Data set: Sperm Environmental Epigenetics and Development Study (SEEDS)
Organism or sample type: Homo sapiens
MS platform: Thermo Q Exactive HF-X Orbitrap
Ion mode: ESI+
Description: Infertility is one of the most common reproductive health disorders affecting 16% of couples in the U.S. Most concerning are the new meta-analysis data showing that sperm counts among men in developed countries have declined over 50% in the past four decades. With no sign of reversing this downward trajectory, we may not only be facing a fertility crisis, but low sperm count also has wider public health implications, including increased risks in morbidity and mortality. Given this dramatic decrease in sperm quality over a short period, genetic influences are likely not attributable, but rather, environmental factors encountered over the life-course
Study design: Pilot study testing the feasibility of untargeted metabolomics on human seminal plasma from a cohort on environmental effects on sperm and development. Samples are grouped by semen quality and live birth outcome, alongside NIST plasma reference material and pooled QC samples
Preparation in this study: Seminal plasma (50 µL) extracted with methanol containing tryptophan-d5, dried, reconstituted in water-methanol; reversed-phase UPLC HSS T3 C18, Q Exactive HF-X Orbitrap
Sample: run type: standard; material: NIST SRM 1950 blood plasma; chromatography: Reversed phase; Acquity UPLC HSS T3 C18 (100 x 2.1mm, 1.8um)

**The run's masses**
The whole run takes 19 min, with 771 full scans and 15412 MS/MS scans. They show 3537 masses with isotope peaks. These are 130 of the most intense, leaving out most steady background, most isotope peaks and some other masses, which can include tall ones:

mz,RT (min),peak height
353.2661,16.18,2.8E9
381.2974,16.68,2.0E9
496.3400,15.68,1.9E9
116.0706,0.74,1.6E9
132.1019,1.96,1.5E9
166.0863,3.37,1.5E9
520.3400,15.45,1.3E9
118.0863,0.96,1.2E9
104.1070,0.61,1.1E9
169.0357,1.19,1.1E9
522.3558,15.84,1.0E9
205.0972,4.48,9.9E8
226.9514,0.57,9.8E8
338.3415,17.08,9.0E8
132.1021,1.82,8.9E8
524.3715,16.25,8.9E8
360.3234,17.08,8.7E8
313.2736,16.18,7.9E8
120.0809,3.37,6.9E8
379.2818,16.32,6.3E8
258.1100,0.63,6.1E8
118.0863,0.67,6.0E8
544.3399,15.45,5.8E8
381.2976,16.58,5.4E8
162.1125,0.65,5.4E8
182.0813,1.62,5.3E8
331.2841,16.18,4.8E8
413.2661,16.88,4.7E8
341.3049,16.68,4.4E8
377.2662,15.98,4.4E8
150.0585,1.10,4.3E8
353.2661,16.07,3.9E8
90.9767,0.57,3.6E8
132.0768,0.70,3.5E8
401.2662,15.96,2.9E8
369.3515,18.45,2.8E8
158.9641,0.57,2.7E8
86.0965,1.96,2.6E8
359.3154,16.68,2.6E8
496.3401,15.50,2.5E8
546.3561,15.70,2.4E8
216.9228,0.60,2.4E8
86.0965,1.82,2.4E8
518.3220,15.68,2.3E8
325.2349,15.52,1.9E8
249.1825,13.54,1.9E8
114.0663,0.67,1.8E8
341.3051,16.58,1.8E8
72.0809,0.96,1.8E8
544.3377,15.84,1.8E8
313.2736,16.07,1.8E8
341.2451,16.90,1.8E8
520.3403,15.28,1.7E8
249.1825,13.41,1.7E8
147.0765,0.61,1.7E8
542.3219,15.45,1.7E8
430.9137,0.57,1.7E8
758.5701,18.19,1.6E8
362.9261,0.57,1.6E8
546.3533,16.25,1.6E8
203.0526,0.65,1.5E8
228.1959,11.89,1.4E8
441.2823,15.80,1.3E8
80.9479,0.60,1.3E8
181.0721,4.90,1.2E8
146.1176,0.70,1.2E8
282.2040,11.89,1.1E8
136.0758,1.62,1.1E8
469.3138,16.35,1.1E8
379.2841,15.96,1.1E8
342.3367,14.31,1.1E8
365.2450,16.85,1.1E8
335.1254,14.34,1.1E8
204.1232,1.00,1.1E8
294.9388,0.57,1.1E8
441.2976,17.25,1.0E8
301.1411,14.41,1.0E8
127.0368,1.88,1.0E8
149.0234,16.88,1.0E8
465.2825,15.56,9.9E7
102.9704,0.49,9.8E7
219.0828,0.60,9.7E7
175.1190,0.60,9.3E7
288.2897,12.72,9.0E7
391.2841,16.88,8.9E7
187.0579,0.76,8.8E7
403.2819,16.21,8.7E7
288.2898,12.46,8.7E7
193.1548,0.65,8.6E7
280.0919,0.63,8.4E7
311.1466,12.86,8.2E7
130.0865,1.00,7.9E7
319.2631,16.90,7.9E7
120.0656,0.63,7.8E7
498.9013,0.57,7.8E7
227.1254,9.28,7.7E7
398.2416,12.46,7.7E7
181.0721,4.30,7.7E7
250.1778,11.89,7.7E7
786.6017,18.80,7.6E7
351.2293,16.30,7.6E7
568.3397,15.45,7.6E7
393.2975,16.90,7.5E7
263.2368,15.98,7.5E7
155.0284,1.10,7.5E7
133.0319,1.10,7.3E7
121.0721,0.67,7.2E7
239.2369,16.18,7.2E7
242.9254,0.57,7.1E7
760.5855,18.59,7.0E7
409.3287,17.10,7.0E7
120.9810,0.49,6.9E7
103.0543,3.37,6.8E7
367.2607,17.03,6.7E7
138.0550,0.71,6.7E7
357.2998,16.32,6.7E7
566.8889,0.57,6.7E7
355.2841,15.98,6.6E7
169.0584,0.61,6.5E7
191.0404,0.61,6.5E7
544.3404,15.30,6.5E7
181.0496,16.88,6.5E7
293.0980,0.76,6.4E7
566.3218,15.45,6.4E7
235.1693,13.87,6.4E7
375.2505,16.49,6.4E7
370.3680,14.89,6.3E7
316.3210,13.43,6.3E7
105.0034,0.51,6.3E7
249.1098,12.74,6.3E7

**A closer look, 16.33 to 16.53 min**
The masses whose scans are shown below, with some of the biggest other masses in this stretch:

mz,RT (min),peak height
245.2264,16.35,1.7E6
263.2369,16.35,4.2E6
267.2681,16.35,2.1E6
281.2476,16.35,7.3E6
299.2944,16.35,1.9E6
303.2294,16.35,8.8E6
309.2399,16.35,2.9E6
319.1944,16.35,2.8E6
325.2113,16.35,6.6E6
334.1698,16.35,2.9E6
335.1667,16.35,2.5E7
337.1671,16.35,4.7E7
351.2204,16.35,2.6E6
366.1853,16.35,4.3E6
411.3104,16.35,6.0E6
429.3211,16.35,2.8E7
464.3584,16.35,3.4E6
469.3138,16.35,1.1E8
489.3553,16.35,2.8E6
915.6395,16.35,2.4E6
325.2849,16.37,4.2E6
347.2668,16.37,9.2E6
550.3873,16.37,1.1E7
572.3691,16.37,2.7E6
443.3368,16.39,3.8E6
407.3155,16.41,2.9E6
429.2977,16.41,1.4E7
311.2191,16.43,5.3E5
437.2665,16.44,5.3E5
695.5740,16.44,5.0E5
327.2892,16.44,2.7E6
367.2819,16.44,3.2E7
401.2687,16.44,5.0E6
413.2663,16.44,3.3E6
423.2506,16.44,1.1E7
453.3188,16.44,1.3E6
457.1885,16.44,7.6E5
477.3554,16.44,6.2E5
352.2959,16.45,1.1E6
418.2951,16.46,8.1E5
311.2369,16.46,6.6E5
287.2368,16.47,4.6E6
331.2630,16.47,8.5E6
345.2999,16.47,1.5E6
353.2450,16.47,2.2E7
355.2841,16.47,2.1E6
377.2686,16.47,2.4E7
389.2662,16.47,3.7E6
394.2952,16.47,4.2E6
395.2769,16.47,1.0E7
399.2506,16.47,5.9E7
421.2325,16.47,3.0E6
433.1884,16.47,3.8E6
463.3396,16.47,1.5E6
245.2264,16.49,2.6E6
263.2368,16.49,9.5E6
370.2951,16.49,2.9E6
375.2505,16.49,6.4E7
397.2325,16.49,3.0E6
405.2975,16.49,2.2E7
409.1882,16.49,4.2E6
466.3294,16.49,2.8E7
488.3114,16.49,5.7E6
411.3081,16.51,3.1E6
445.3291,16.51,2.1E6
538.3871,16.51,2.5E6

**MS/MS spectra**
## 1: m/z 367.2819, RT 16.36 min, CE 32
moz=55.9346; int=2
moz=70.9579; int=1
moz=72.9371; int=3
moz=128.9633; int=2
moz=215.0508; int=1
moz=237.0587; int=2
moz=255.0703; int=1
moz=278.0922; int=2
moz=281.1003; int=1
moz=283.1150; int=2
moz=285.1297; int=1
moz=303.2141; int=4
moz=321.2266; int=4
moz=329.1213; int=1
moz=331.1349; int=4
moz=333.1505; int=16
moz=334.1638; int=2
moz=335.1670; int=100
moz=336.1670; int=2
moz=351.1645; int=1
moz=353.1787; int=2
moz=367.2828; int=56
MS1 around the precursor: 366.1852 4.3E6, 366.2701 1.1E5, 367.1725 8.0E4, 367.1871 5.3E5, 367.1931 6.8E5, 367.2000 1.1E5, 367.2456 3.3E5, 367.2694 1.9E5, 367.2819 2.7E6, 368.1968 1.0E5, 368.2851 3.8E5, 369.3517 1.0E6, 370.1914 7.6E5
The ion is C20H40NaO4+. Another ion of the same compound would help confirm this. Some main peaks are unassigned, so the spectrum may be mixed.

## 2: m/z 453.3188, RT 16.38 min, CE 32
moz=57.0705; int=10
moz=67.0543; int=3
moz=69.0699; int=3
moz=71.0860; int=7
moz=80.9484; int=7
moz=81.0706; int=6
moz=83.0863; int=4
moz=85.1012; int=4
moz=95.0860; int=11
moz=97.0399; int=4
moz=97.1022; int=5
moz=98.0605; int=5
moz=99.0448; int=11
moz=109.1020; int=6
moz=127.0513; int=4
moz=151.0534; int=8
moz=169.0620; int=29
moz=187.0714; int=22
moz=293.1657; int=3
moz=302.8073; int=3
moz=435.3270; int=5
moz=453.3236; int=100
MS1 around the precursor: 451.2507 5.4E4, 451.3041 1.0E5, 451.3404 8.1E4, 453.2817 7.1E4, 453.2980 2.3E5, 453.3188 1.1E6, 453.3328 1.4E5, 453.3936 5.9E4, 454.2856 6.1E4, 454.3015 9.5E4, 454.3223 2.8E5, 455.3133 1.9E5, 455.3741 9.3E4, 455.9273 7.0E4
Ion formula probably C22H47NO6P+. The selected precursor is its M+1 isotope peak.

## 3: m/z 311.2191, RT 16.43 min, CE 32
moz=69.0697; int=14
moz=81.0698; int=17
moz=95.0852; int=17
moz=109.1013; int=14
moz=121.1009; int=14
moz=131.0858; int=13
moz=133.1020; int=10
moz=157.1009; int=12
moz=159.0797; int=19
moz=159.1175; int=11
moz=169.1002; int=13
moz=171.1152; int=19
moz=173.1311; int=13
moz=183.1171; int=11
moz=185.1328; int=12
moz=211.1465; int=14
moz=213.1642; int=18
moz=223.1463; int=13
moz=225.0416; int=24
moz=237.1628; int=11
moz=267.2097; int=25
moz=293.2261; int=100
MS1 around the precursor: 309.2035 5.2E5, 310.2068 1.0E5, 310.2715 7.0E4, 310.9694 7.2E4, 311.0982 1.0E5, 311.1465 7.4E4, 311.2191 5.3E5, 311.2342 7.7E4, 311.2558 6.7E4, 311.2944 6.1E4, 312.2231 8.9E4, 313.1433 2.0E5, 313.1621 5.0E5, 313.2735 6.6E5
Likely siloxane background ion. A better scan would help confirm this.

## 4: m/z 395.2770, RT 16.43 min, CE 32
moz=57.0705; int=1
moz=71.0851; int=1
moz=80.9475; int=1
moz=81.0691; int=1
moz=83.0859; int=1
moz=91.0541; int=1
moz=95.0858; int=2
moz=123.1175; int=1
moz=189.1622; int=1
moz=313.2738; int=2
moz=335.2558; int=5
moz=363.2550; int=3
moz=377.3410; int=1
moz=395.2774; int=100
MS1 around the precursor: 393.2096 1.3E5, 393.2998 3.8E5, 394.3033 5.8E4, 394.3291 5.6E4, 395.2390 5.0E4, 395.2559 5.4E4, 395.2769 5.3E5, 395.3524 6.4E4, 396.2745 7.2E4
The ion is C21H40NaO5+. Another ion of the same compound would help confirm this.
Fragment ions: 395.2774 = precursor; 335.2558 = C19H36NaO3+ (loss of C2H4O2); 313.2738 = C19H37O3+ (loss of C2H3NaO2); 123.1175 = C9H15+; 95.0858 = C7H11+; 91.0541 = C7H7+; 83.0859 = C6H11+; 81.0691 = C6H9+; 71.0851 = C5H11+; 57.0705 = C4H9+

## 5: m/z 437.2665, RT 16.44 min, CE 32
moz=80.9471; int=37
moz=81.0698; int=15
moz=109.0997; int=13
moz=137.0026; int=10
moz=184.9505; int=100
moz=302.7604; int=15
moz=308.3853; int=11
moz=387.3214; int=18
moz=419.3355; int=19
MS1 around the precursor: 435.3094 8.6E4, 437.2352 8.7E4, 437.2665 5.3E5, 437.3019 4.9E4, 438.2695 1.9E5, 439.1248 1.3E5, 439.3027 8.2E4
Ion formula probably C21H42O7P+.

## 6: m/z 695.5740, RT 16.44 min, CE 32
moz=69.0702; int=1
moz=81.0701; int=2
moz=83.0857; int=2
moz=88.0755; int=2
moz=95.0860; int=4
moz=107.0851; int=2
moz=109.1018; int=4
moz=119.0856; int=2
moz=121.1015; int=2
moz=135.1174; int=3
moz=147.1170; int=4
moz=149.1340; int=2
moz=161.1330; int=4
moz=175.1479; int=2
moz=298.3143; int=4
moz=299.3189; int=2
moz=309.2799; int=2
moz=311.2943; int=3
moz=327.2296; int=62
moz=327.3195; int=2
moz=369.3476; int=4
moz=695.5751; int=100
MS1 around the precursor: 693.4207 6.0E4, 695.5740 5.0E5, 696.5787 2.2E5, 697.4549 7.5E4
Likely the lipid CE 20:4 (C47H76O2, [M+Na]+).
Fragment ions: 695.5751 = precursor; 327.2296 = C20H32NaO2+; 311.2943 = C20H39O2+; 161.1330 = C12H17+; 147.1170 = C11H15+; 135.1174 = C10H15+; 109.1018 = C8H13+; 95.0860 = C7H11+

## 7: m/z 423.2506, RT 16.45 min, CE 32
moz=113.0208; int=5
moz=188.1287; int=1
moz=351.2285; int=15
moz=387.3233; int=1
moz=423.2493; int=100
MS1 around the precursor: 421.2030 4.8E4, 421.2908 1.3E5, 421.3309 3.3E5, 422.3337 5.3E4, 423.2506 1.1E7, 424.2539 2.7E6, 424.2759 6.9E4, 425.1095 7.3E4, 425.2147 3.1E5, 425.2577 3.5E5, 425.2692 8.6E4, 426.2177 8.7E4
The ion is C25H36NaO4+. Another ion of the same compound would help confirm this.

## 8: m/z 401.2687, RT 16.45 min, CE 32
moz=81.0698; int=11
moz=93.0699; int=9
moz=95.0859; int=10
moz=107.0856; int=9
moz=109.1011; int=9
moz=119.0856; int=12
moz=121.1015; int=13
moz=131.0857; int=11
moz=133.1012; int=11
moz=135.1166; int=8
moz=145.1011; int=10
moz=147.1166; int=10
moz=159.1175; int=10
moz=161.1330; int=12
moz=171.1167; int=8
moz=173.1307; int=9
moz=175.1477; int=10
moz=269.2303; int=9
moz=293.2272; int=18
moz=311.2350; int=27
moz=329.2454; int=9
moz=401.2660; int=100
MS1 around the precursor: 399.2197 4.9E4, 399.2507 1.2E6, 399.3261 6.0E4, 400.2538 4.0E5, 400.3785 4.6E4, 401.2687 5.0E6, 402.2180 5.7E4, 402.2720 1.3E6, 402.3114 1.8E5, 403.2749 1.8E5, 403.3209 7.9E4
Low-mass fragments fit 171.1167 C13H15+, 161.1330 C12H17+, 159.1175 C12H15+, 147.1166 C11H15+, 145.1011 C11H13+, 135.1166 C10H15+, 133.1012 C10H13+, 131.0857 C10H11+, 121.1015 C9H13+, 119.0856 C9H11+, 109.1011 C8H13+, 107.0856 C8H11+, 95.0859 C7H11+, 93.0699 C7H9+, 81.0698 C6H9+.

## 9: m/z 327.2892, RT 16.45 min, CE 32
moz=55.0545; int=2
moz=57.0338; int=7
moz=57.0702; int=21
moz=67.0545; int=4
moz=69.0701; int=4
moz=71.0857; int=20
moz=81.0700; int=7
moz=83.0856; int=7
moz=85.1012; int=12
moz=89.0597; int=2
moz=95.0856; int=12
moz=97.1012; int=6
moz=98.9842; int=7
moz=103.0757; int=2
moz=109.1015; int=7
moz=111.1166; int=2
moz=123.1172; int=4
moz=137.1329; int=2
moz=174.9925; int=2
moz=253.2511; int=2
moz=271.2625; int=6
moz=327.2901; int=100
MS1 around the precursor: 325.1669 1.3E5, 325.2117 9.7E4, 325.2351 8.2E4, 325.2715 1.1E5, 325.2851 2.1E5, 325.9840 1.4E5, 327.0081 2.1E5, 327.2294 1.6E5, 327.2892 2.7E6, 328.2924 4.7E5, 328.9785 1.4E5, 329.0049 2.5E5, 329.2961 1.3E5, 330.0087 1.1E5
The ion is C20H39O3+. Likely class: Glycerolipids.
Fragment ions: 327.2901 = precursor; 271.2625 = C17H35O2+ (loss of C3H4O); 137.1329 = C10H17+ (loss of C10H22O3); 123.1172 = C9H15+; 111.1166 = C8H15+; 109.1015 = C8H13+; 103.0757 = C5H11O2+; 97.1012 = C7H13+; 95.0856 = C7H11+; 85.1012 = C6H13+; 83.0856 = C6H11+; 81.0700 = C6H9+; 71.0857 = C5H11+; 69.0701 = C5H9+; 67.0545 = C5H7+; 57.0702 = C4H9+; 57.0338 = C3H5O+; 55.0545 = C4H7+

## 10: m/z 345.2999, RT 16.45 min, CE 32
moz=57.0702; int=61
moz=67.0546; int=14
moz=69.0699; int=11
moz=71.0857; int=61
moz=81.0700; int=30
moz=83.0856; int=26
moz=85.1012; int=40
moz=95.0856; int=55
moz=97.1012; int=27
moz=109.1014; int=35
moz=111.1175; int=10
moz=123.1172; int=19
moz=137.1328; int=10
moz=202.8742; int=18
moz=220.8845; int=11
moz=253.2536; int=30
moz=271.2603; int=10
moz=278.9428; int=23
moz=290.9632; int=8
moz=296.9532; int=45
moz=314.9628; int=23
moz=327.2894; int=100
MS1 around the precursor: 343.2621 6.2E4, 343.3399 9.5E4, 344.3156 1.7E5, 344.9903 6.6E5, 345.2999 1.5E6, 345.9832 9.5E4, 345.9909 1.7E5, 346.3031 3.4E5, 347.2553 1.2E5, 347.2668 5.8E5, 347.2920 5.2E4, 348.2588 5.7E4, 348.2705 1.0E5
Likely the lipid MG 17:0 (C20H40O4, [M+H]+).
Fragment ions: 327.2894 = C20H39O3+ (loss of H2O); 253.2536 = C17H33O+ (loss of C3H8O3); 137.1328 = C10H17+; 123.1172 = C9H15+; 111.1175 = C8H15+; 109.1014 = C8H13+; 97.1012 = C7H13+; 95.0856 = C7H11+; 85.1012 = C6H13+; 83.0856 = C6H11+; 81.0700 = C6H9+; 71.0857 = C5H11+; 69.0699 = C5H9+; 67.0546 = C5H7+; 57.0702 = C4H9+

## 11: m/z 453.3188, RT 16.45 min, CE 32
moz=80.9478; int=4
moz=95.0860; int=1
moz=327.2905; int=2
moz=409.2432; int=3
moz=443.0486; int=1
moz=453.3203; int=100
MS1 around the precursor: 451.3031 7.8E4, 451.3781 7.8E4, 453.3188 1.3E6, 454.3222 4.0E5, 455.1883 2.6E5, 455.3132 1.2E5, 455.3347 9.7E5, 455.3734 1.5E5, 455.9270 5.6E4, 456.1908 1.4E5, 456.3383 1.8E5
The ion is C24H46NaO6+. Another ion of the same compound would help confirm this.

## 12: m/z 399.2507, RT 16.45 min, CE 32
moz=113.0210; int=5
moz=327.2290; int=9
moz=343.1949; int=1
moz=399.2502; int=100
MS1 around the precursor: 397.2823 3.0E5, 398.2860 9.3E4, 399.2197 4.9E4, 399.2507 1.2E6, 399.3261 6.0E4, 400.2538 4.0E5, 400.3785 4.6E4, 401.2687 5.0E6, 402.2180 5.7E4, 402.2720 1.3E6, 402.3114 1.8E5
A weak lead: FA 20:4 ester of lactic acid, C23H36O4, [M+Na]+. Another ion of the same compound would help confirm this.
Fragment ions: 399.2502 = precursor; 327.2290 = C20H32NaO2+ (loss of C3H4O2); 113.0210 = C3H6NaO3+

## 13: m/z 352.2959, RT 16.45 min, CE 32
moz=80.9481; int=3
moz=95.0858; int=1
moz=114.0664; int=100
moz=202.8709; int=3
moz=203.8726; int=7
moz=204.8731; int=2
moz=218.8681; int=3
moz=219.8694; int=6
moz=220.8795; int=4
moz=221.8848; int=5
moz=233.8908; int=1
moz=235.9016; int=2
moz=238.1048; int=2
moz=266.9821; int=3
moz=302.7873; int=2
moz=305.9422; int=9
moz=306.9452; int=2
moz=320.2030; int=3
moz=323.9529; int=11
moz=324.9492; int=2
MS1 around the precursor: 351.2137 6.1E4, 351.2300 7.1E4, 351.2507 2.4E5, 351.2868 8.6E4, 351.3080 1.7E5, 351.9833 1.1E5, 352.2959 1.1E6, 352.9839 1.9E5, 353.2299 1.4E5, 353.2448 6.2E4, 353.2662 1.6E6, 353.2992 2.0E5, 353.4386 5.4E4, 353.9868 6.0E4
Ion formula probably C20H38N3O2+.
Fragment ions: 114.0664 = C4H8N3O+

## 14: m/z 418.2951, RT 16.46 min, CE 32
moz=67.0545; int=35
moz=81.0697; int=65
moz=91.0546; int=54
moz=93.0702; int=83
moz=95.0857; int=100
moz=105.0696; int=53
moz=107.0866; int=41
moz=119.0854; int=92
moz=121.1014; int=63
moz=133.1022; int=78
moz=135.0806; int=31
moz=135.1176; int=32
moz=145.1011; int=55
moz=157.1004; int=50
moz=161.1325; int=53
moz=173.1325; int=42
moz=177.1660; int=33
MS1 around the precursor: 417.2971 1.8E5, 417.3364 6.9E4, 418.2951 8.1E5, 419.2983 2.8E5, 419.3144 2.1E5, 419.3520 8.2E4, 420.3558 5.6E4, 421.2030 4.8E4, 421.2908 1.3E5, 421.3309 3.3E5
The ion is C25H40NO4+.
Fragment ions: 173.1325 = C13H17+; 161.1325 = C12H17+; 157.1004 = C12H13+; 145.1011 = C11H13+; 135.1176 = C10H15+; 135.0806 = C9H11O+; 133.1022 = C10H13+; 121.1014 = C9H13+; 119.0854 = C9H11+; 107.0866 = C8H11+; 105.0696 = C8H9+; 95.0857 = C7H11+; 93.0702 = C7H9+; 91.0546 = C7H7+; 81.0697 = C6H9+; 67.0545 = C5H7+

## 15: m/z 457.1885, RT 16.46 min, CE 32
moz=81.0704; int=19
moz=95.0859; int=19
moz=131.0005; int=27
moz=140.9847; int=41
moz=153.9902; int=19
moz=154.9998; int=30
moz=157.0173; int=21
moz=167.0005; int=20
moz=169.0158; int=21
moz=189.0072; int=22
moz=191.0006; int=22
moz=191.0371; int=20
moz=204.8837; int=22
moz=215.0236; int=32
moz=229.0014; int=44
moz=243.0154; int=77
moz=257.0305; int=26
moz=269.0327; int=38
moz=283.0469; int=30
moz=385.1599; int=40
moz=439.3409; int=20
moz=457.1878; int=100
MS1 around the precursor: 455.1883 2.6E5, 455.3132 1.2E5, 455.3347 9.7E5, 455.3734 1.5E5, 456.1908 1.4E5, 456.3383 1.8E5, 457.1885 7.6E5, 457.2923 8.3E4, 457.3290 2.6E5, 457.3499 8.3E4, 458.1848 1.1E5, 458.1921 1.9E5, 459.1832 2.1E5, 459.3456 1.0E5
Low-mass fragments fit 95.0859 C7H11+, 81.0704 C6H9+.

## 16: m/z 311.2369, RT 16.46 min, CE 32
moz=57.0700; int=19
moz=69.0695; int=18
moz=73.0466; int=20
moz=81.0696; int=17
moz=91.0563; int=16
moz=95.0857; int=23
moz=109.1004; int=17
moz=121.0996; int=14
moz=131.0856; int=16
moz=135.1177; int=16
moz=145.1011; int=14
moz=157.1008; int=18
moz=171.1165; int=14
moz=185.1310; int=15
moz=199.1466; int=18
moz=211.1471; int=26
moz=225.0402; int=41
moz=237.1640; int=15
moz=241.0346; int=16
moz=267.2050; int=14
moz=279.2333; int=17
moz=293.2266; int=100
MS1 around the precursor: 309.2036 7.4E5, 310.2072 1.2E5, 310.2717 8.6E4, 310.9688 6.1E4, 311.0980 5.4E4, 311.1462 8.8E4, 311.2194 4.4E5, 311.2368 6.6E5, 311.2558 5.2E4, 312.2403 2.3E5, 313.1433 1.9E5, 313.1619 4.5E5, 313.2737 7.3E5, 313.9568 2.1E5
Ion formula probably C22H31O+. The spectrum may be mixed.
Fragment ions: 293.2266 = C22H29+ (loss of H2O); 237.1640 = C18H21+ (loss of C4H10O); 171.1165 = C13H15+ (loss of C9H16O); 157.1008 = C12H13+ (loss of C10H18O); 145.1011 = C11H13+ (loss of C11H18O); 135.1177 = C10H15+ (loss of C12H16O); 131.0856 = C10H11+ (loss of C12H20O); 109.1004 = C8H13+; 95.0857 = C7H11+; 81.0696 = C6H9+; 69.0695 = C5H9+; 57.0700 = C4H9+
Chance of each structure: 0.15 CC12CCC(O)CC1CCC1C2CCC23CC=CC(=O)C2CCC13 as [M+H-H2O]+; 0.11 CC12CCC(O)CC1CCC1C2CCC23C(=O)C=CCC2CCC13 as [M+H-H2O]+; 0.08 CC12CCC(O)CC1CCC1C2CCC23C=CC(=O)CC2CCC13 as [M+H-H2O]+; 0.07 C#CC1C2=CCC3C4CCC(=O)C4(C)CCC3C2(C)CCC1C as [M+H]+; 0.05 CC12CCC(O)CC1CCC1C2CCC23CC(=O)C=CC2CCC13 as [M+H-H2O]+; 0.54 something else

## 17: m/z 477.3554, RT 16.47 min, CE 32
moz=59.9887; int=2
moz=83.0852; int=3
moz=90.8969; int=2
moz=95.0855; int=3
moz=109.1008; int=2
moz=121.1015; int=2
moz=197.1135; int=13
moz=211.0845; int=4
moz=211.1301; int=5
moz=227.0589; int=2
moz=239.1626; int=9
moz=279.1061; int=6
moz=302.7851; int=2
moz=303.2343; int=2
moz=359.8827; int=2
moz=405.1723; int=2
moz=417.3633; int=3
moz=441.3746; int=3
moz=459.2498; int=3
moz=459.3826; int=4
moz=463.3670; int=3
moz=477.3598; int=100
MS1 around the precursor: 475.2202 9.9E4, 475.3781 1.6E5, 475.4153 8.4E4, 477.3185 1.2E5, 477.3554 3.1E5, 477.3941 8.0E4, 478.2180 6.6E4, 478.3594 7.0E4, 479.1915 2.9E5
Low-mass fragments fit 121.1015 C9H13+, 109.1008 C8H13+, 95.0855 C7H11+, 83.0852 C6H11+.

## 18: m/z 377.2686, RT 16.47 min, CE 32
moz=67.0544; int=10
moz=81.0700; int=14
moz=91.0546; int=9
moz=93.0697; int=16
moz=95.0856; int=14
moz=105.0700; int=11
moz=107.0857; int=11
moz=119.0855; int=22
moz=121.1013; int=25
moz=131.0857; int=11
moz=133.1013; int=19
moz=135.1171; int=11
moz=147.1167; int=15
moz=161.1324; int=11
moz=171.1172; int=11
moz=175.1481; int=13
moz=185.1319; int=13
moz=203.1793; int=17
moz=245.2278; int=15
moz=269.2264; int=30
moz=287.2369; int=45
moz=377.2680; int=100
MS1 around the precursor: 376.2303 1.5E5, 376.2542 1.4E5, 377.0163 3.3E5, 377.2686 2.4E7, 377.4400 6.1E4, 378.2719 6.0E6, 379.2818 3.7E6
Comes out with scan 12, and the two masses fit one molecule, C23H36O4, as [M+Na]+ there and [M+H]+ here. The ion is then C23H37O4+.
Fragment ions: 377.2680 = precursor; 287.2369 = C20H31O+ (loss of C3H6O3); 269.2264 = C20H29+ (loss of C3H8O4); 203.1793 = C15H23+ (loss of C8H14O4); 185.1319 = C14H17+ (loss of C9H20O4); 175.1481 = C13H19+; 171.1172 = C13H15+; 161.1324 = C12H17+; 147.1167 = C11H15+; 135.1171 = C10H15+; 133.1013 = C10H13+; 131.0857 = C10H11+; 121.1013 = C9H13+; 119.0855 = C9H11+; 107.0857 = C8H11+; 105.0700 = C8H9+; 95.0856 = C7H11+; 93.0697 = C7H9+; 91.0546 = C7H7+; 81.0700 = C6H9+; 67.0544 = C5H7+

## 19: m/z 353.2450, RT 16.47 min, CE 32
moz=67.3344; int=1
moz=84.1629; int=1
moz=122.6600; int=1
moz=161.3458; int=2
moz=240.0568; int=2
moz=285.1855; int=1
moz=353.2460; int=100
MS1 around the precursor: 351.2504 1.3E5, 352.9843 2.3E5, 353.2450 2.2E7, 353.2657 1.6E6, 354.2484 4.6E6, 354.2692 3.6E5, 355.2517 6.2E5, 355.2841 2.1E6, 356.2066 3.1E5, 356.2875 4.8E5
The ion is C22H34NaO2+. Another ion of the same compound would help confirm this.

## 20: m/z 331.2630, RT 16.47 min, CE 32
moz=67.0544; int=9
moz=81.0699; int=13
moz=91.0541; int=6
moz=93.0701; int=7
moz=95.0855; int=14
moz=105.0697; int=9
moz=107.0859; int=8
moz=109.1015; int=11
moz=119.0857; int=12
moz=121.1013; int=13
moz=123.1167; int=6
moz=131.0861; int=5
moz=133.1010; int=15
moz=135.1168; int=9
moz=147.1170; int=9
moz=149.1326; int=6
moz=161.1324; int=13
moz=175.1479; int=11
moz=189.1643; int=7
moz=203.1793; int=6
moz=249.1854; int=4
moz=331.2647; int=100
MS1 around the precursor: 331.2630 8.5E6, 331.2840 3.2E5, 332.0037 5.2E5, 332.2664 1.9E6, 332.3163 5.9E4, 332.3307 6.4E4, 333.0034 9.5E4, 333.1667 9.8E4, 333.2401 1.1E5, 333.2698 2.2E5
A weak lead: FA 22:4;O, C22H36O3, [M+H-H2O]+.
Fragment ions: 331.2647 = precursor; 249.1854 = C16H25O2+ (loss of C6H10); 203.1793 = C15H23+ (loss of C7H12O2); 189.1643 = C14H21+ (loss of C8H14O2); 175.1479 = C13H19+ (loss of C9H16O2); 161.1324 = C12H17+ (loss of C10H18O2); 149.1326 = C11H17+ (loss of C11H18O2); 147.1170 = C11H15+ (loss of C11H20O2); 135.1168 = C10H15+ (loss of C12H20O2); 133.1010 = C10H13+ (loss of C12H22O2); 131.0861 = C10H11+; 123.1167 = C9H15+; 121.1013 = C9H13+; 119.0857 = C9H11+; 109.1015 = C8H13+; 107.0859 = C8H11+; 105.0697 = C8H9+; 95.0855 = C7H11+; 93.0701 = C7H9+; 91.0541 = C7H7+; 81.0699 = C6H9+; 67.0544 = C5H7+

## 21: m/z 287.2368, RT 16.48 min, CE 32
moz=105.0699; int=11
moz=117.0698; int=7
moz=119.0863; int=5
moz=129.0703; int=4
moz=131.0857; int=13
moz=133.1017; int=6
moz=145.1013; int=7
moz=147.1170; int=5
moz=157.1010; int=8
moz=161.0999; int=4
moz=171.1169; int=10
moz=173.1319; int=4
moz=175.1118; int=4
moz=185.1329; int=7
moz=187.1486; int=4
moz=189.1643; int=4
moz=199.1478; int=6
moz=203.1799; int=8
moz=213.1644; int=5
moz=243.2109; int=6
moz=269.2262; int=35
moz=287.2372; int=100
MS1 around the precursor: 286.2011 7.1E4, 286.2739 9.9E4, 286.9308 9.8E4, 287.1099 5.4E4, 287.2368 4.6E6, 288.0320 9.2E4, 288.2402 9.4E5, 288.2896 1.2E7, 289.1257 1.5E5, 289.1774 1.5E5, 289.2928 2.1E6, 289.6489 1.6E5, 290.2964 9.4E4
The ion is C20H31O+.
Fragment ions: 287.2372 = precursor; 269.2262 = C20H29+ (loss of H2O); 243.2109 = C18H27+ (loss of C2H4O); 213.1644 = C16H21+ (loss of C4H10O); 203.1799 = C15H23+ (loss of C5H8O); 199.1478 = C15H19+ (loss of C5H12O); 189.1643 = C14H21+ (loss of C6H10O); 187.1486 = C14H19+ (loss of C6H12O); 185.1329 = C14H17+ (loss of C6H14O); 175.1118 = C12H15O+ (loss of C8H16); 173.1319 = C13H17+ (loss of C7H14O); 171.1169 = C13H15+ (loss of C7H16O); 157.1010 = C12H13+ (loss of C8H18O); 147.1170 = C11H15+ (loss of C9H16O); 145.1013 = C11H13+ (loss of C9H18O); 133.1017 = C10H13+ (loss of C10H18O); 131.0857 = C10H11+ (loss of C10H20O); 129.0703 = C10H9+ (loss of C10H22O); 119.0863 = C9H11+ (loss of C11H20O); 117.0698 = C9H9+ (loss of C11H22O); 105.0699 = C8H9+ (loss of C12H22O)

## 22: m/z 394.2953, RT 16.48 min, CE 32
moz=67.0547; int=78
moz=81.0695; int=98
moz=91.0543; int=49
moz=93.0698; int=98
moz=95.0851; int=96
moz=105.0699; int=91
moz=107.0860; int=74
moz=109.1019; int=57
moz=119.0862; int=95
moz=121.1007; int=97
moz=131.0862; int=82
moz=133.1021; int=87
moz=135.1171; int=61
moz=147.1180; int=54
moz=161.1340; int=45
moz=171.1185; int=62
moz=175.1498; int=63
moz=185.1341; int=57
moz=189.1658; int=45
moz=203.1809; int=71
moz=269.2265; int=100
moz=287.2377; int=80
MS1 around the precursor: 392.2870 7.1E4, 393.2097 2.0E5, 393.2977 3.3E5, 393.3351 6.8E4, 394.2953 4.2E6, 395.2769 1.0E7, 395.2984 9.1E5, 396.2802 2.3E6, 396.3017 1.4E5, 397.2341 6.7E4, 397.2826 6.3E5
Appears at about the same time as scan 12, and the two masses fit one molecule, C23H36O4, as [M+Na]+ there and [M+NH4]+ here. A weak lead: FA 20:4 ester of lactic acid, C23H36O4, [M+NH4]+.
Fragment ions: 287.2377 = C20H31O+ (loss of C3H9NO3); 269.2265 = C20H29+; 135.1171 = C10H15+; 133.1021 = C10H13+; 131.0862 = C10H11+; 121.1007 = C9H13+; 119.0862 = C9H11+; 109.1019 = C8H13+; 107.0860 = C8H11+; 105.0699 = C8H9+; 95.0851 = C7H11+; 93.0698 = C7H9+; 91.0543 = C7H7+; 81.0695 = C6H9+; 67.0547 = C5H7+

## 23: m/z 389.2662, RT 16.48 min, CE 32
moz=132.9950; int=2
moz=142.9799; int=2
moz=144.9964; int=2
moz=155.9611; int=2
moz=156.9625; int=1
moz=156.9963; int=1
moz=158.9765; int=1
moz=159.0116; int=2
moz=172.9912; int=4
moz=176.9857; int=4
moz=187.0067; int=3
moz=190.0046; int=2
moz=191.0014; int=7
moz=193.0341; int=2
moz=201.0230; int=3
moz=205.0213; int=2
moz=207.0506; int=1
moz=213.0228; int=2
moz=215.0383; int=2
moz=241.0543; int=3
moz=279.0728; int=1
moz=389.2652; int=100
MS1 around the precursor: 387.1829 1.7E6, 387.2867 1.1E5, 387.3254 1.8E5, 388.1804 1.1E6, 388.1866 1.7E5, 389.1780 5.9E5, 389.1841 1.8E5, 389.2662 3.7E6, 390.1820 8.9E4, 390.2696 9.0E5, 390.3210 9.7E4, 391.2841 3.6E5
The ion is C22H38NaO4+. Another ion of the same compound would help confirm this.

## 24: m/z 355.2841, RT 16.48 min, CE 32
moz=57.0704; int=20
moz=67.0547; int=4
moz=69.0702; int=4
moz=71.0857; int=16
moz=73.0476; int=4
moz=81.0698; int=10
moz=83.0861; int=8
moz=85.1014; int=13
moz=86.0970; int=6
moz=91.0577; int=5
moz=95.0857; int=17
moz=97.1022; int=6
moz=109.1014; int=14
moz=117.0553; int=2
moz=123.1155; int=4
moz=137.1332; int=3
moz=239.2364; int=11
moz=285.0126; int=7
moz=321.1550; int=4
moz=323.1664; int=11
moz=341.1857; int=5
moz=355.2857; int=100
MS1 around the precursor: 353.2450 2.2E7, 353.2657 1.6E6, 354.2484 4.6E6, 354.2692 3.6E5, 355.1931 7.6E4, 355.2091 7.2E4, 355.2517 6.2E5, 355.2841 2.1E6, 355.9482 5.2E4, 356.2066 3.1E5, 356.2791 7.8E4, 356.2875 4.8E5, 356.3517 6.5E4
Low-mass fragments fit 117.0553 C5H9O3+, 109.1014 C8H13+, 95.0857 C7H11+, 86.0970 C5H12N+, 85.1014 C6H13+, 83.0861 C6H11+, 81.0698 C6H9+, 71.0857 C5H11+, 69.0702 C5H9+, 67.0547 C5H7+, 57.0704 C4H9+.

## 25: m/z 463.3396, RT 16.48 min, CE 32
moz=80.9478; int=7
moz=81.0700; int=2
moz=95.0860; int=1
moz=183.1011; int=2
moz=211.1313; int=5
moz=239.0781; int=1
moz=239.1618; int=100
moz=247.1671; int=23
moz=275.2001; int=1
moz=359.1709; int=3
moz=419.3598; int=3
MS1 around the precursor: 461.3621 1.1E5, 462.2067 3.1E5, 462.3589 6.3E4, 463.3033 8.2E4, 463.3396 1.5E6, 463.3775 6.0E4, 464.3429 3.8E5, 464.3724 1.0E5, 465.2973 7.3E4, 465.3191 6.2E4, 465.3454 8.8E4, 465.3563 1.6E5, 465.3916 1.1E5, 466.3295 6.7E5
Tentative formulas, best first: C26H48NaO5+ 0.15.

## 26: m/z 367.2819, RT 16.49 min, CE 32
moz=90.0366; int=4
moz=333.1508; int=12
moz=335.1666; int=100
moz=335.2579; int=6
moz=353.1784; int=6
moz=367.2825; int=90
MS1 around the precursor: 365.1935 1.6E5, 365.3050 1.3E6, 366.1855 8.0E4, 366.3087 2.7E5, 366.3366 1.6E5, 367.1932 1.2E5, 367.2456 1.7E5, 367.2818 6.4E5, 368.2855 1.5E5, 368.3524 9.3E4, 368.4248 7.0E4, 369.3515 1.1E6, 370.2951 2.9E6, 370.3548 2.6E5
Elutes with scan 10, and together they fit one molecule, C20H40O4, as [M+H]+ there and [M+Na]+ here. That would make the ion C20H40NaO4+.

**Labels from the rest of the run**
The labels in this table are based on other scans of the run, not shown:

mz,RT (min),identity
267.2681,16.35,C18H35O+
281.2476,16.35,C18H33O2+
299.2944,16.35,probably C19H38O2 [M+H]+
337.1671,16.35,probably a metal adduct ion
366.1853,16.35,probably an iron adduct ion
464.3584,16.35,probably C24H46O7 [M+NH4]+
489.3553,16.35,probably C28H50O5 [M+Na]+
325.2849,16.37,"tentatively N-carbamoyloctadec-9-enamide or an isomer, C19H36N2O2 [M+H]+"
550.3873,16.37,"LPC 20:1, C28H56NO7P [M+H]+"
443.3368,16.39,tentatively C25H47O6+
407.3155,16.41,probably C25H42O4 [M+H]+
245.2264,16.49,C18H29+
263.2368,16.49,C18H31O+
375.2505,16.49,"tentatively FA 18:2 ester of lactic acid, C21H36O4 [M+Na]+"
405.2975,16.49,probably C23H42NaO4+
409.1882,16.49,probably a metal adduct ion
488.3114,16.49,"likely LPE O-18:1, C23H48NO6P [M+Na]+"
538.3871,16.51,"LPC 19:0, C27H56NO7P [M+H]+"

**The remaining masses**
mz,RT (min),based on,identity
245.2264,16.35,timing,probably [M+H-2H2O]+ of the molecule that gives 281.2476 (C18H32O2)
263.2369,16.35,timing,probably [M+H-H2O]+ of the molecule that gives 281.2476 (C18H32O2)
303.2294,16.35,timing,probably [M+Na]+ of the molecule that gives 281.2476 (C18H32O2)
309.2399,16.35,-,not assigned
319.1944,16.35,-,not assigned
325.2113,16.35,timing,probably [M+2Na-H]+ of the molecule that gives 281.2476 (C18H32O2)
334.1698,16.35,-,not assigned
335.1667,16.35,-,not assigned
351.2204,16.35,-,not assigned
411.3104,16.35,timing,probably [M+H-2H2O]+ of the molecule that gives 464.3584 (C24H46O7)
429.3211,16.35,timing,probably [M+H-H2O]+ of the molecule that gives 464.3584 (C24H46O7)
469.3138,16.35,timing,probably [M+Na]+ of the molecule that gives 464.3584 (C24H46O7)
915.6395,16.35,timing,probably [2M+Na]+ of the molecule that gives 464.3584 (C24H46O7)
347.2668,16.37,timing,probably [M+Na]+ of the molecule that gives 325.2849 (tentatively N-carbamoyloctadec-9-enamide or an isomer)
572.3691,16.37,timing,probably [M+Na]+ of the molecule that gives 550.3873 (LPC 20:1)
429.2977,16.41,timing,probably [M+Na]+ of the molecule that gives 407.3155 (C25H42O4)
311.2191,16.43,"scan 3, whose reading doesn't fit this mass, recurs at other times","not assigned (perhaps background, or a peak's tail)"
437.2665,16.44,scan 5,tentatively C21H42O7P+
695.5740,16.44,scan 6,"likely CE 20:4, C47H76O2 [M+Na]+"
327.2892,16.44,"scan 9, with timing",probably [M+H-H2O]+ of the molecule that gives 345.2999 (likely MG 17:0)
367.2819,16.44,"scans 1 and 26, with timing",probably [M+Na]+ of the molecule that gives 345.2999 (likely MG 17:0)
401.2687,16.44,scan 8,not assigned
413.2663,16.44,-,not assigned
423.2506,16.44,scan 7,probably C25H36NaO4+
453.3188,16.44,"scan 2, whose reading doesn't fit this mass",not assigned
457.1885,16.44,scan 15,not assigned
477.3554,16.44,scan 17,not assigned
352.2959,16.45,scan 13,tentatively C20H38N3O2+
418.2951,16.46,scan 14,C25H40NO4+
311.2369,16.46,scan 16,tentatively C22H31O+ (the spectrum may be mixed)
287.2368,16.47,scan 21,C20H31O+
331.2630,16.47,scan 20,"tentatively FA 22:4;O, C22H36O3 [M+H-H2O]+"
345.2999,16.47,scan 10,"likely MG 17:0, C20H40O4 [M+H]+"
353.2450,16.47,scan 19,probably C22H34NaO2+
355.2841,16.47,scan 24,not assigned
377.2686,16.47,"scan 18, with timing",probably [M+H]+ of the molecule that gives 399.2506 (tentatively FA 20:4 ester of lactic acid)
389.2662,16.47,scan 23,probably C22H38NaO4+
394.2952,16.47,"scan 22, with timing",probably [M+NH4]+ of the molecule that gives 399.2506 (tentatively FA 20:4 ester of lactic acid)
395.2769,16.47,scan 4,probably C21H40NaO5+
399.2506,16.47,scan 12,"tentatively FA 20:4 ester of lactic acid, C23H36O4 [M+Na]+"
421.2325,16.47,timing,probably [M+2Na-H]+ of the molecule that gives 399.2506 (tentatively FA 20:4 ester of lactic acid)
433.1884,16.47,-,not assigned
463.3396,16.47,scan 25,not assigned
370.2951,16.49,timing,probably [M+NH4]+ of the molecule that gives 375.2505 (tentatively FA 18:2 ester of lactic acid)
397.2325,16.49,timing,probably [M+2Na-H]+ of the molecule that gives 375.2505 (tentatively FA 18:2 ester of lactic acid)
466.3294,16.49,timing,probably [M+H]+ of the molecule that gives 488.3114 (likely LPE O-18:1)
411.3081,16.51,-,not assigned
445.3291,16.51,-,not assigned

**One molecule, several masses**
- At 16.35 min, 5 masses probably come from one molecule, C24H46O7: 464.3584 [M+NH4]+, 469.3138 [M+Na]+, 429.3211 [M+H-H2O]+, 411.3104 [M+H-2H2O]+ and 915.6395 [2M+Na]+.
- At 16.35 min, 5 masses probably come from one molecule, C18H32O2: 281.2476 [M+H]+, 303.2294 [M+Na]+, 263.2369 [M+H-H2O]+, 245.2264 [M+H-2H2O]+ and 325.2113 [M+2Na-H]+.
- At 16.37 min, 2 masses probably come from one molecule, LPC 20:1 (C28H56NO7P): 550.3873 [M+H]+ and 572.3691 [M+Na]+.
- At 16.37 min, 2 masses probably come from one molecule, tentatively N-carbamoyloctadec-9-enamide or an isomer (C19H36N2O2): 325.2849 [M+H]+ and 347.2668 [M+Na]+.
- At 16.41 min, 2 masses probably come from one molecule, C25H42O4: 407.3155 [M+H]+ and 429.2977 [M+Na]+.
- At 16.47 min, 3 masses probably come from one molecule, likely MG 17:0 (C20H40O4): 345.2999 [M+H]+, 367.2819 [M+Na]+ and 327.2892 [M+H-H2O]+.
- At 16.47 min, 4 masses probably come from one molecule, tentatively FA 20:4 ester of lactic acid (C23H36O4): 399.2506 [M+Na]+, 377.2686 [M+H]+, 394.2952 [M+NH4]+ and 421.2325 [M+2Na-H]+.
- At 16.49 min, 2 masses probably come from one molecule, likely LPE O-18:1 (C23H48NO6P): 488.3114 [M+Na]+ and 466.3294 [M+H]+.
- At 16.49 min, 3 masses probably come from one molecule, tentatively FA 18:2 ester of lactic acid (C21H36O4): 375.2505 [M+Na]+, 370.2951 [M+NH4]+ and 397.2325 [M+2Na-H]+.